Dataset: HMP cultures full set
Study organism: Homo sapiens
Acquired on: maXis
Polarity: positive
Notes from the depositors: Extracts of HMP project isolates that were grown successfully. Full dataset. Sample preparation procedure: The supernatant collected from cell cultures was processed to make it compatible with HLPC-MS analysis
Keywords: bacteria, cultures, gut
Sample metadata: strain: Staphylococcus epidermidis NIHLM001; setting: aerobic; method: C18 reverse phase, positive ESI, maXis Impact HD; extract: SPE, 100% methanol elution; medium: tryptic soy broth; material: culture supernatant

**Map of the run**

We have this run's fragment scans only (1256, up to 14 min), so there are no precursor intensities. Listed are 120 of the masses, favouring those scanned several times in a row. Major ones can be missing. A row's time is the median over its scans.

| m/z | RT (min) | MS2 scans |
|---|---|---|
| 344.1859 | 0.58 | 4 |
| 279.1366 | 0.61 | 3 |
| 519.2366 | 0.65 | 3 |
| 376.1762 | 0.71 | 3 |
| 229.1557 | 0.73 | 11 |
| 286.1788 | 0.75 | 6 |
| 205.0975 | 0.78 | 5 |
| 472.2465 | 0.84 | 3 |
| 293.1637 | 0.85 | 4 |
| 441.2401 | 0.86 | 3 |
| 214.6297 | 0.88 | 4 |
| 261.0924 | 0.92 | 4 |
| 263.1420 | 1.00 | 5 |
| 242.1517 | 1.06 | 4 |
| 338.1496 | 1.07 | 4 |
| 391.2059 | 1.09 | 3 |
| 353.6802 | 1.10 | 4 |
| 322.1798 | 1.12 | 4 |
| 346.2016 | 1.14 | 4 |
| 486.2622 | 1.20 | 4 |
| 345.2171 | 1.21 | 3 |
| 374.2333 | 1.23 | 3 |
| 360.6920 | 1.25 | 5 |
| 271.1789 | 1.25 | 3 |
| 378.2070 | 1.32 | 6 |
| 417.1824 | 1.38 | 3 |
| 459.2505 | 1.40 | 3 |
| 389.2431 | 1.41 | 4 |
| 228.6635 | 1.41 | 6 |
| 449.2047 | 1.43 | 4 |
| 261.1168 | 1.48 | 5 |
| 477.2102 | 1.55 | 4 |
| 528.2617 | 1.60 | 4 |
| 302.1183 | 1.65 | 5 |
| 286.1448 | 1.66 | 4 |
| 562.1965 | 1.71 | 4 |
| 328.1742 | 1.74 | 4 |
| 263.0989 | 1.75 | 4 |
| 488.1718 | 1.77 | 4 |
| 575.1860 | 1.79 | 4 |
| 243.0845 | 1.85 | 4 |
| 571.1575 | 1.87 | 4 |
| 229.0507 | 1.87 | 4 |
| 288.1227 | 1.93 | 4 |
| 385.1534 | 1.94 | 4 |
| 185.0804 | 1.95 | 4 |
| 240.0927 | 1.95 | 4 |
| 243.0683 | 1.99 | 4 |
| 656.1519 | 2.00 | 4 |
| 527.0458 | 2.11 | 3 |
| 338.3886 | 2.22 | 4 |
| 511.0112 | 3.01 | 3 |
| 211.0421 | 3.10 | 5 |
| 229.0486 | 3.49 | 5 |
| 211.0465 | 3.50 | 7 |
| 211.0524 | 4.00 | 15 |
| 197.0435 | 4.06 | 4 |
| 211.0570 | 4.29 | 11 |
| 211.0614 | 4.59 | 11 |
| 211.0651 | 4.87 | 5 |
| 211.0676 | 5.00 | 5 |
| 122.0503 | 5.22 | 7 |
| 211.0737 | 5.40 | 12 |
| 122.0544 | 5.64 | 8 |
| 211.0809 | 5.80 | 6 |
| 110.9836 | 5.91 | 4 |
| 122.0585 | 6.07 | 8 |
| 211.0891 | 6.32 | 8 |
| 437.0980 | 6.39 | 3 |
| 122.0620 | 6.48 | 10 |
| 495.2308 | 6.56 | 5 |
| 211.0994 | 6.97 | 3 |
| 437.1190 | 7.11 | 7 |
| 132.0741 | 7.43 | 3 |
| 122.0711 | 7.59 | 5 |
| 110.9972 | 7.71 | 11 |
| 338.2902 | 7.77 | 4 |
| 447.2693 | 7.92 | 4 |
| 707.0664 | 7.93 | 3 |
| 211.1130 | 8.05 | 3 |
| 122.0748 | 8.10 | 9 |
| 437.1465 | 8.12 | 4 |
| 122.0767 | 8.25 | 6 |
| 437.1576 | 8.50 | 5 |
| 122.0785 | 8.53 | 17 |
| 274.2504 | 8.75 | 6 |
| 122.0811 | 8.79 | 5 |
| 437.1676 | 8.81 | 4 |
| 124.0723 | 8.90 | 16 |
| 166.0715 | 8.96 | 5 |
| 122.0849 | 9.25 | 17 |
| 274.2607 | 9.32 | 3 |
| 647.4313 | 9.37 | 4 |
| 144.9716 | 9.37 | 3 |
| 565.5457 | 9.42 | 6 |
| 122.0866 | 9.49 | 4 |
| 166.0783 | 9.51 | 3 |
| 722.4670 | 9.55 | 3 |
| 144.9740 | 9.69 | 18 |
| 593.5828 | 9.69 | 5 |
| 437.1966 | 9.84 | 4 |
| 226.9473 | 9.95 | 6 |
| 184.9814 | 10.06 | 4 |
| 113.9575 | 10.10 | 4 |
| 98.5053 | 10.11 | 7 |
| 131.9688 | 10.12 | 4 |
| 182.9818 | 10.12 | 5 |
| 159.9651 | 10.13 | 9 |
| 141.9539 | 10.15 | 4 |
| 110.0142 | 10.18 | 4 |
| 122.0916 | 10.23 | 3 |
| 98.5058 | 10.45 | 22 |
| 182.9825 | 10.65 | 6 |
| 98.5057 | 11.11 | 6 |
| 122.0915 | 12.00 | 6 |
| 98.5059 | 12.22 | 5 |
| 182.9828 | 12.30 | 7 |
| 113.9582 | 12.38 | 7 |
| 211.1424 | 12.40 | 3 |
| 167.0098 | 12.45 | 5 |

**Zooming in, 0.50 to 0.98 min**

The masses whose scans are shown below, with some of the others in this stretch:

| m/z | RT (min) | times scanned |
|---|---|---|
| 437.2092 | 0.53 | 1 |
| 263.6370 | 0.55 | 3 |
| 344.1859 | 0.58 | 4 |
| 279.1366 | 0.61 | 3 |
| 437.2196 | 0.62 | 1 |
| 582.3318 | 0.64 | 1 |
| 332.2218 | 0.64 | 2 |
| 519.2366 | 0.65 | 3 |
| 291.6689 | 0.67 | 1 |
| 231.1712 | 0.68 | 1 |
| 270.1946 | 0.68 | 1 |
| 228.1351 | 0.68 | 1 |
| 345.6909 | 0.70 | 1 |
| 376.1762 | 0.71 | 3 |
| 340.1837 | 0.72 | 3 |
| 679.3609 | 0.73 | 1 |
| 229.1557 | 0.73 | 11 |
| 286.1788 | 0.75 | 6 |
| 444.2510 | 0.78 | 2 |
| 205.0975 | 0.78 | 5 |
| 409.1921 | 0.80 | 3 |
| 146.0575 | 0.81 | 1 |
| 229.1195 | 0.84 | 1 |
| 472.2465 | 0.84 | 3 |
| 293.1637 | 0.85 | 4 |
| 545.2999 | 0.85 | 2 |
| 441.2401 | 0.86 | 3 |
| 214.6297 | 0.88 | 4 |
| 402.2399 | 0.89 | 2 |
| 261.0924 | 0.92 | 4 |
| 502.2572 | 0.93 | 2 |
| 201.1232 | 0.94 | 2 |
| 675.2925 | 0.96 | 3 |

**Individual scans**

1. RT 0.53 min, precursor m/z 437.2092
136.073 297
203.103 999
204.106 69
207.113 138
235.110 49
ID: Tentative formulas, best first: C22H33N2O5S+ 0.10. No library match.

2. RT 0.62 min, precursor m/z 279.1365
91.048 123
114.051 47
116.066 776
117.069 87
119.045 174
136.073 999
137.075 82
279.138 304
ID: Tentative formulas, best first: C11H23N2O4S+ 0.61. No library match.

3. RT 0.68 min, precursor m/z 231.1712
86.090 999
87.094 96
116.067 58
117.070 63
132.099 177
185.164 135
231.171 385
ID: Ion formula C11H23N2O3+; adduct and structure open. This scan alone may not settle the call. Some main peaks are unassigned, so the spectrum may be mixed.

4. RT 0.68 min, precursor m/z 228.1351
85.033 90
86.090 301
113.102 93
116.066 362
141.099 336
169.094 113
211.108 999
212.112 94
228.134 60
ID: Ion formula C10H18N3O3+; adduct and structure open. This scan alone may not settle the call. Some main peaks are unassigned, so the spectrum may be mixed.

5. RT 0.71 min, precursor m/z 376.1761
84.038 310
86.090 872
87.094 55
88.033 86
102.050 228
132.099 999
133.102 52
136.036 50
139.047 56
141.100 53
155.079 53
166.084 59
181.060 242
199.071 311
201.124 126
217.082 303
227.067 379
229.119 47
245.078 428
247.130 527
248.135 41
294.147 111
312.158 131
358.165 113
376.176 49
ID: Mass differences fit H2O to 358.165, CH2O2 + H2O to 312.158. No confident formula. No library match.

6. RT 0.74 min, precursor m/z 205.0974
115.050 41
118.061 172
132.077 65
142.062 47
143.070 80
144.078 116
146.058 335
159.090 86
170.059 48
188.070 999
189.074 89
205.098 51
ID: [M+H]+, C11H12N2O2, c1cccc2c(CC(N)C(=O)O)c[nH]c12, Tryptophan [level 2] Could also be O=C(O)CNCc1c[nH]c2ccccc12. Class: Organoheterocyclic compounds / Indoles and derivatives.
Peaks: m/z 205.098 C11H13N2O2+ (precursor); m/z 188.070 C11H10NO2+; m/z 170.059 C11H8NO+; m/z 115.050 C4H7N2O2+

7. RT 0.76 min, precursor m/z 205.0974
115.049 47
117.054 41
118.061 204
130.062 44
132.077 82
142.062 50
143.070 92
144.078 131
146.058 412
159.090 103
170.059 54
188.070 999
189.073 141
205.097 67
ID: C11H12N2O2, seen as [M+H]+. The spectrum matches Tryptophan, NC(Cc1c[nH]c2ccccc12)C(=O)O (MSI level 2). Alternative with the same formula: O=C(O)CNCc1c[nH]c2ccccc12. Class: Indoles and derivatives.
Peaks: m/z 205.097 C11H13N2O2+ (precursor); m/z 188.070 C11H10NO2+; m/z 170.059 C11H8NO+; m/z 159.090 C10H11N2+; m/z 115.049 C4H7N2O2+

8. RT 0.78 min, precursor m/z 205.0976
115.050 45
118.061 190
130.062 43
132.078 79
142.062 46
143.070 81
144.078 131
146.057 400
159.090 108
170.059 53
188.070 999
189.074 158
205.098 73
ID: [M+H]+ of Tryptophan (C11H12N2O2); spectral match. c1cccc2[nH]cc(CC(N)C(=O)O)c12 The spectrum does not separate it from O=C(O)CNCc1c[nH]c2ccccc12. Compound class: Organoheterocyclic compounds / Indoles and derivatives.
Peaks: m/z 205.098 C11H13N2O2+ (precursor); m/z 188.070 C11H10NO2+; m/z 170.059 C11H8NO+; m/z 159.090 C10H11N2+; m/z 115.050 C4H7N2O2+

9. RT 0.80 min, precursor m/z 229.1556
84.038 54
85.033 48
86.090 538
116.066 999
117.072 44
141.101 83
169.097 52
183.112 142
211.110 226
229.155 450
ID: Ion C11H21N2O3+, likely [M+H]+ of C11H20N2O3; structure open. Some main peaks are unassigned, so the spectrum may be mixed.

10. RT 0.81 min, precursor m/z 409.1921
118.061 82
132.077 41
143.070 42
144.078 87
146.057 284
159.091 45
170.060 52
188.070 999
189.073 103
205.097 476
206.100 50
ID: C22H30N2O3, [M+K]+: FA 11:1 amide of tryptophan or an isomer (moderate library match). Double-bond position and branching are not determined. Class: N-acyl amide.
Peaks: m/z 188.070 C11H10NO2+; m/z 170.060 C11H8NO+; m/z 159.091 C10H11N2+; m/z 143.070 C7H11O3+

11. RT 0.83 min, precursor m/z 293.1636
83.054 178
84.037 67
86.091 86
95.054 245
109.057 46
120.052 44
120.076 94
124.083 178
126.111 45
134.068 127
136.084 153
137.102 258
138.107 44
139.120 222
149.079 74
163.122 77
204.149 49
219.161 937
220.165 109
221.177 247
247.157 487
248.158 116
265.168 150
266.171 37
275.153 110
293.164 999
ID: Mass differences fit H2O to 275.153, CO to 265.168, CH2O2 to 247.157, C2H2O3 to 219.161. Fragments with one fitting formula: 163.122 C10H15N2+. No confident formula. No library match.

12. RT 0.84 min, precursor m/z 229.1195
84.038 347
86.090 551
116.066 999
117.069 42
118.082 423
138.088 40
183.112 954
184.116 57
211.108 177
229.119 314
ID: Ion formula probably C10H17N2O4+. This scan alone may not settle the call. Some main peaks are unassigned, so the spectrum may be mixed.

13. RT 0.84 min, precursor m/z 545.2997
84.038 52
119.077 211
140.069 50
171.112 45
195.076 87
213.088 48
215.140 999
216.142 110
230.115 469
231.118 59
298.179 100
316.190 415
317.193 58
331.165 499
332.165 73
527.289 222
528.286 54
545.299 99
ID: Mass differences fit H2O to 527.289. Tentative formulas, best first: C25H45N4O7S+ 0.16. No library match.

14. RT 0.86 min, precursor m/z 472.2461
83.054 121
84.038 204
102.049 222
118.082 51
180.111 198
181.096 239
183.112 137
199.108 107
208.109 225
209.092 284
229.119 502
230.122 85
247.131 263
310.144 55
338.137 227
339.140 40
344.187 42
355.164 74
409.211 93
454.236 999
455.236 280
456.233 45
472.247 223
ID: Mass differences fit H2O to 454.236. Tentative formulas, best first: C22H38N3O6S+ 0.23. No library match.

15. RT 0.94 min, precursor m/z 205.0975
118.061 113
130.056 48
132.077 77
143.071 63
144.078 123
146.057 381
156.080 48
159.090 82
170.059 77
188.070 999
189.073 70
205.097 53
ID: Neutral formula C11H12N2O2 ([M+H]+); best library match Tryptophan, SMILES NC(Cc1c[nH]c2ccccc12)C(=O)O. Could also be O=C(O)CNCc1c[nH]c2ccccc12. Belongs to Indoles and derivatives.
Peaks: m/z 205.097 C11H13N2O2+ (precursor); m/z 188.070 C11H10NO2+; m/z 170.059 C11H8NO+

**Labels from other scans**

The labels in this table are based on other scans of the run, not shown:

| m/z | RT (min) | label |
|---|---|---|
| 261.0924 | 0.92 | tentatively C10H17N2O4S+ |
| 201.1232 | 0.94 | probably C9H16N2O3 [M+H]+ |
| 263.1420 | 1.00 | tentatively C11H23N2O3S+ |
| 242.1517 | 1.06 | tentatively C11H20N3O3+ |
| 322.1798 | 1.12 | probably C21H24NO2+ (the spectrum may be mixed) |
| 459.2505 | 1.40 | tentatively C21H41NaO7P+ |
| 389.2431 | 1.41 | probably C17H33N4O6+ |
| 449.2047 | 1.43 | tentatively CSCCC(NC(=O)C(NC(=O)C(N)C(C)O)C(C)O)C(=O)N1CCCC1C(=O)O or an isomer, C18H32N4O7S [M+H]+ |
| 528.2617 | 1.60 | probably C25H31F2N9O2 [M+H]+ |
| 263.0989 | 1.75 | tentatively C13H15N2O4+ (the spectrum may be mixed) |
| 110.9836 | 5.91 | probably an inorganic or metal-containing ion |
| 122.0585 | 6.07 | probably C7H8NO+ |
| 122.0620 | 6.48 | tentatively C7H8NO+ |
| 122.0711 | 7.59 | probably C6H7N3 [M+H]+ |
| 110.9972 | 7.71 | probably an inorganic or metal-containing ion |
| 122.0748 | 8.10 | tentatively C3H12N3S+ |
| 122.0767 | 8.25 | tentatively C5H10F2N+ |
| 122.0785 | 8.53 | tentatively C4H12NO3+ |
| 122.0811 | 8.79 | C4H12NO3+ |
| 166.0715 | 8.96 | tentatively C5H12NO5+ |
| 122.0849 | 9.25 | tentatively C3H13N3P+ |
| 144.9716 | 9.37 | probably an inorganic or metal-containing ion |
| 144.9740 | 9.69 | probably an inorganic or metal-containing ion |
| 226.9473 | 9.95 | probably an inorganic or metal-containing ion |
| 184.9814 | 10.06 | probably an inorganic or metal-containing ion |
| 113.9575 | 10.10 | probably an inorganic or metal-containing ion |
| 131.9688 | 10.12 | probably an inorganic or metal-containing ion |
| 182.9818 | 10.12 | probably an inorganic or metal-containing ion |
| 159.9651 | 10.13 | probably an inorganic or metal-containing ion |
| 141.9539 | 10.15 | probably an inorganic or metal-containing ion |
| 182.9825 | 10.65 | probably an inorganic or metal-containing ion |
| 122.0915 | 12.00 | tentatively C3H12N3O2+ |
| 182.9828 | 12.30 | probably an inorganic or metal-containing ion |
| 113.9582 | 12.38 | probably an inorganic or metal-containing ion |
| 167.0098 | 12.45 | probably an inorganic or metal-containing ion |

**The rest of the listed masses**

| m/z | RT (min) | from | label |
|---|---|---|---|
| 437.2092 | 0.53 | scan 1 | unknown |
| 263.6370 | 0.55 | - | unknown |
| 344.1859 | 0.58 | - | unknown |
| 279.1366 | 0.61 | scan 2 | unknown |
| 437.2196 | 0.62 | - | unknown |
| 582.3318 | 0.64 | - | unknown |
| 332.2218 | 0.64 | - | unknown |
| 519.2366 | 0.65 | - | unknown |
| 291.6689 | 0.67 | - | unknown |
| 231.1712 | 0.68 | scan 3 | probably C11H23N2O3+ (the spectrum may be mixed) |
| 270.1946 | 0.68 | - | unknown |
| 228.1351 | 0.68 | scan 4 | probably C10H18N3O3+ (the spectrum may be mixed) |
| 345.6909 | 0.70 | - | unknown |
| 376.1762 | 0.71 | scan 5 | unknown |
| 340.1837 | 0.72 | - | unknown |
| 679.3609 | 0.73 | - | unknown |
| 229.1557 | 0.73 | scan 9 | probably C11H20N2O3 [M+H]+ (the spectrum may be mixed) |
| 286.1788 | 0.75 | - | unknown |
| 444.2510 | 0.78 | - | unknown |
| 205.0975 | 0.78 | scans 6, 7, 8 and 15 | putatively Tryptophan or an isomer, C11H12N2O2 [M+H]+ |
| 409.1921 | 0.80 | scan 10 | tentatively FA 11:1 amide of tryptophan or an isomer, C22H30N2O3 [M+K]+ |
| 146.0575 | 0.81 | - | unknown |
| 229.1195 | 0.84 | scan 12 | tentatively C10H17N2O4+ (the spectrum may be mixed) |
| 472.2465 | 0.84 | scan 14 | unknown |
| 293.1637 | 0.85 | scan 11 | unknown |
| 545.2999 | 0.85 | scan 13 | unknown |
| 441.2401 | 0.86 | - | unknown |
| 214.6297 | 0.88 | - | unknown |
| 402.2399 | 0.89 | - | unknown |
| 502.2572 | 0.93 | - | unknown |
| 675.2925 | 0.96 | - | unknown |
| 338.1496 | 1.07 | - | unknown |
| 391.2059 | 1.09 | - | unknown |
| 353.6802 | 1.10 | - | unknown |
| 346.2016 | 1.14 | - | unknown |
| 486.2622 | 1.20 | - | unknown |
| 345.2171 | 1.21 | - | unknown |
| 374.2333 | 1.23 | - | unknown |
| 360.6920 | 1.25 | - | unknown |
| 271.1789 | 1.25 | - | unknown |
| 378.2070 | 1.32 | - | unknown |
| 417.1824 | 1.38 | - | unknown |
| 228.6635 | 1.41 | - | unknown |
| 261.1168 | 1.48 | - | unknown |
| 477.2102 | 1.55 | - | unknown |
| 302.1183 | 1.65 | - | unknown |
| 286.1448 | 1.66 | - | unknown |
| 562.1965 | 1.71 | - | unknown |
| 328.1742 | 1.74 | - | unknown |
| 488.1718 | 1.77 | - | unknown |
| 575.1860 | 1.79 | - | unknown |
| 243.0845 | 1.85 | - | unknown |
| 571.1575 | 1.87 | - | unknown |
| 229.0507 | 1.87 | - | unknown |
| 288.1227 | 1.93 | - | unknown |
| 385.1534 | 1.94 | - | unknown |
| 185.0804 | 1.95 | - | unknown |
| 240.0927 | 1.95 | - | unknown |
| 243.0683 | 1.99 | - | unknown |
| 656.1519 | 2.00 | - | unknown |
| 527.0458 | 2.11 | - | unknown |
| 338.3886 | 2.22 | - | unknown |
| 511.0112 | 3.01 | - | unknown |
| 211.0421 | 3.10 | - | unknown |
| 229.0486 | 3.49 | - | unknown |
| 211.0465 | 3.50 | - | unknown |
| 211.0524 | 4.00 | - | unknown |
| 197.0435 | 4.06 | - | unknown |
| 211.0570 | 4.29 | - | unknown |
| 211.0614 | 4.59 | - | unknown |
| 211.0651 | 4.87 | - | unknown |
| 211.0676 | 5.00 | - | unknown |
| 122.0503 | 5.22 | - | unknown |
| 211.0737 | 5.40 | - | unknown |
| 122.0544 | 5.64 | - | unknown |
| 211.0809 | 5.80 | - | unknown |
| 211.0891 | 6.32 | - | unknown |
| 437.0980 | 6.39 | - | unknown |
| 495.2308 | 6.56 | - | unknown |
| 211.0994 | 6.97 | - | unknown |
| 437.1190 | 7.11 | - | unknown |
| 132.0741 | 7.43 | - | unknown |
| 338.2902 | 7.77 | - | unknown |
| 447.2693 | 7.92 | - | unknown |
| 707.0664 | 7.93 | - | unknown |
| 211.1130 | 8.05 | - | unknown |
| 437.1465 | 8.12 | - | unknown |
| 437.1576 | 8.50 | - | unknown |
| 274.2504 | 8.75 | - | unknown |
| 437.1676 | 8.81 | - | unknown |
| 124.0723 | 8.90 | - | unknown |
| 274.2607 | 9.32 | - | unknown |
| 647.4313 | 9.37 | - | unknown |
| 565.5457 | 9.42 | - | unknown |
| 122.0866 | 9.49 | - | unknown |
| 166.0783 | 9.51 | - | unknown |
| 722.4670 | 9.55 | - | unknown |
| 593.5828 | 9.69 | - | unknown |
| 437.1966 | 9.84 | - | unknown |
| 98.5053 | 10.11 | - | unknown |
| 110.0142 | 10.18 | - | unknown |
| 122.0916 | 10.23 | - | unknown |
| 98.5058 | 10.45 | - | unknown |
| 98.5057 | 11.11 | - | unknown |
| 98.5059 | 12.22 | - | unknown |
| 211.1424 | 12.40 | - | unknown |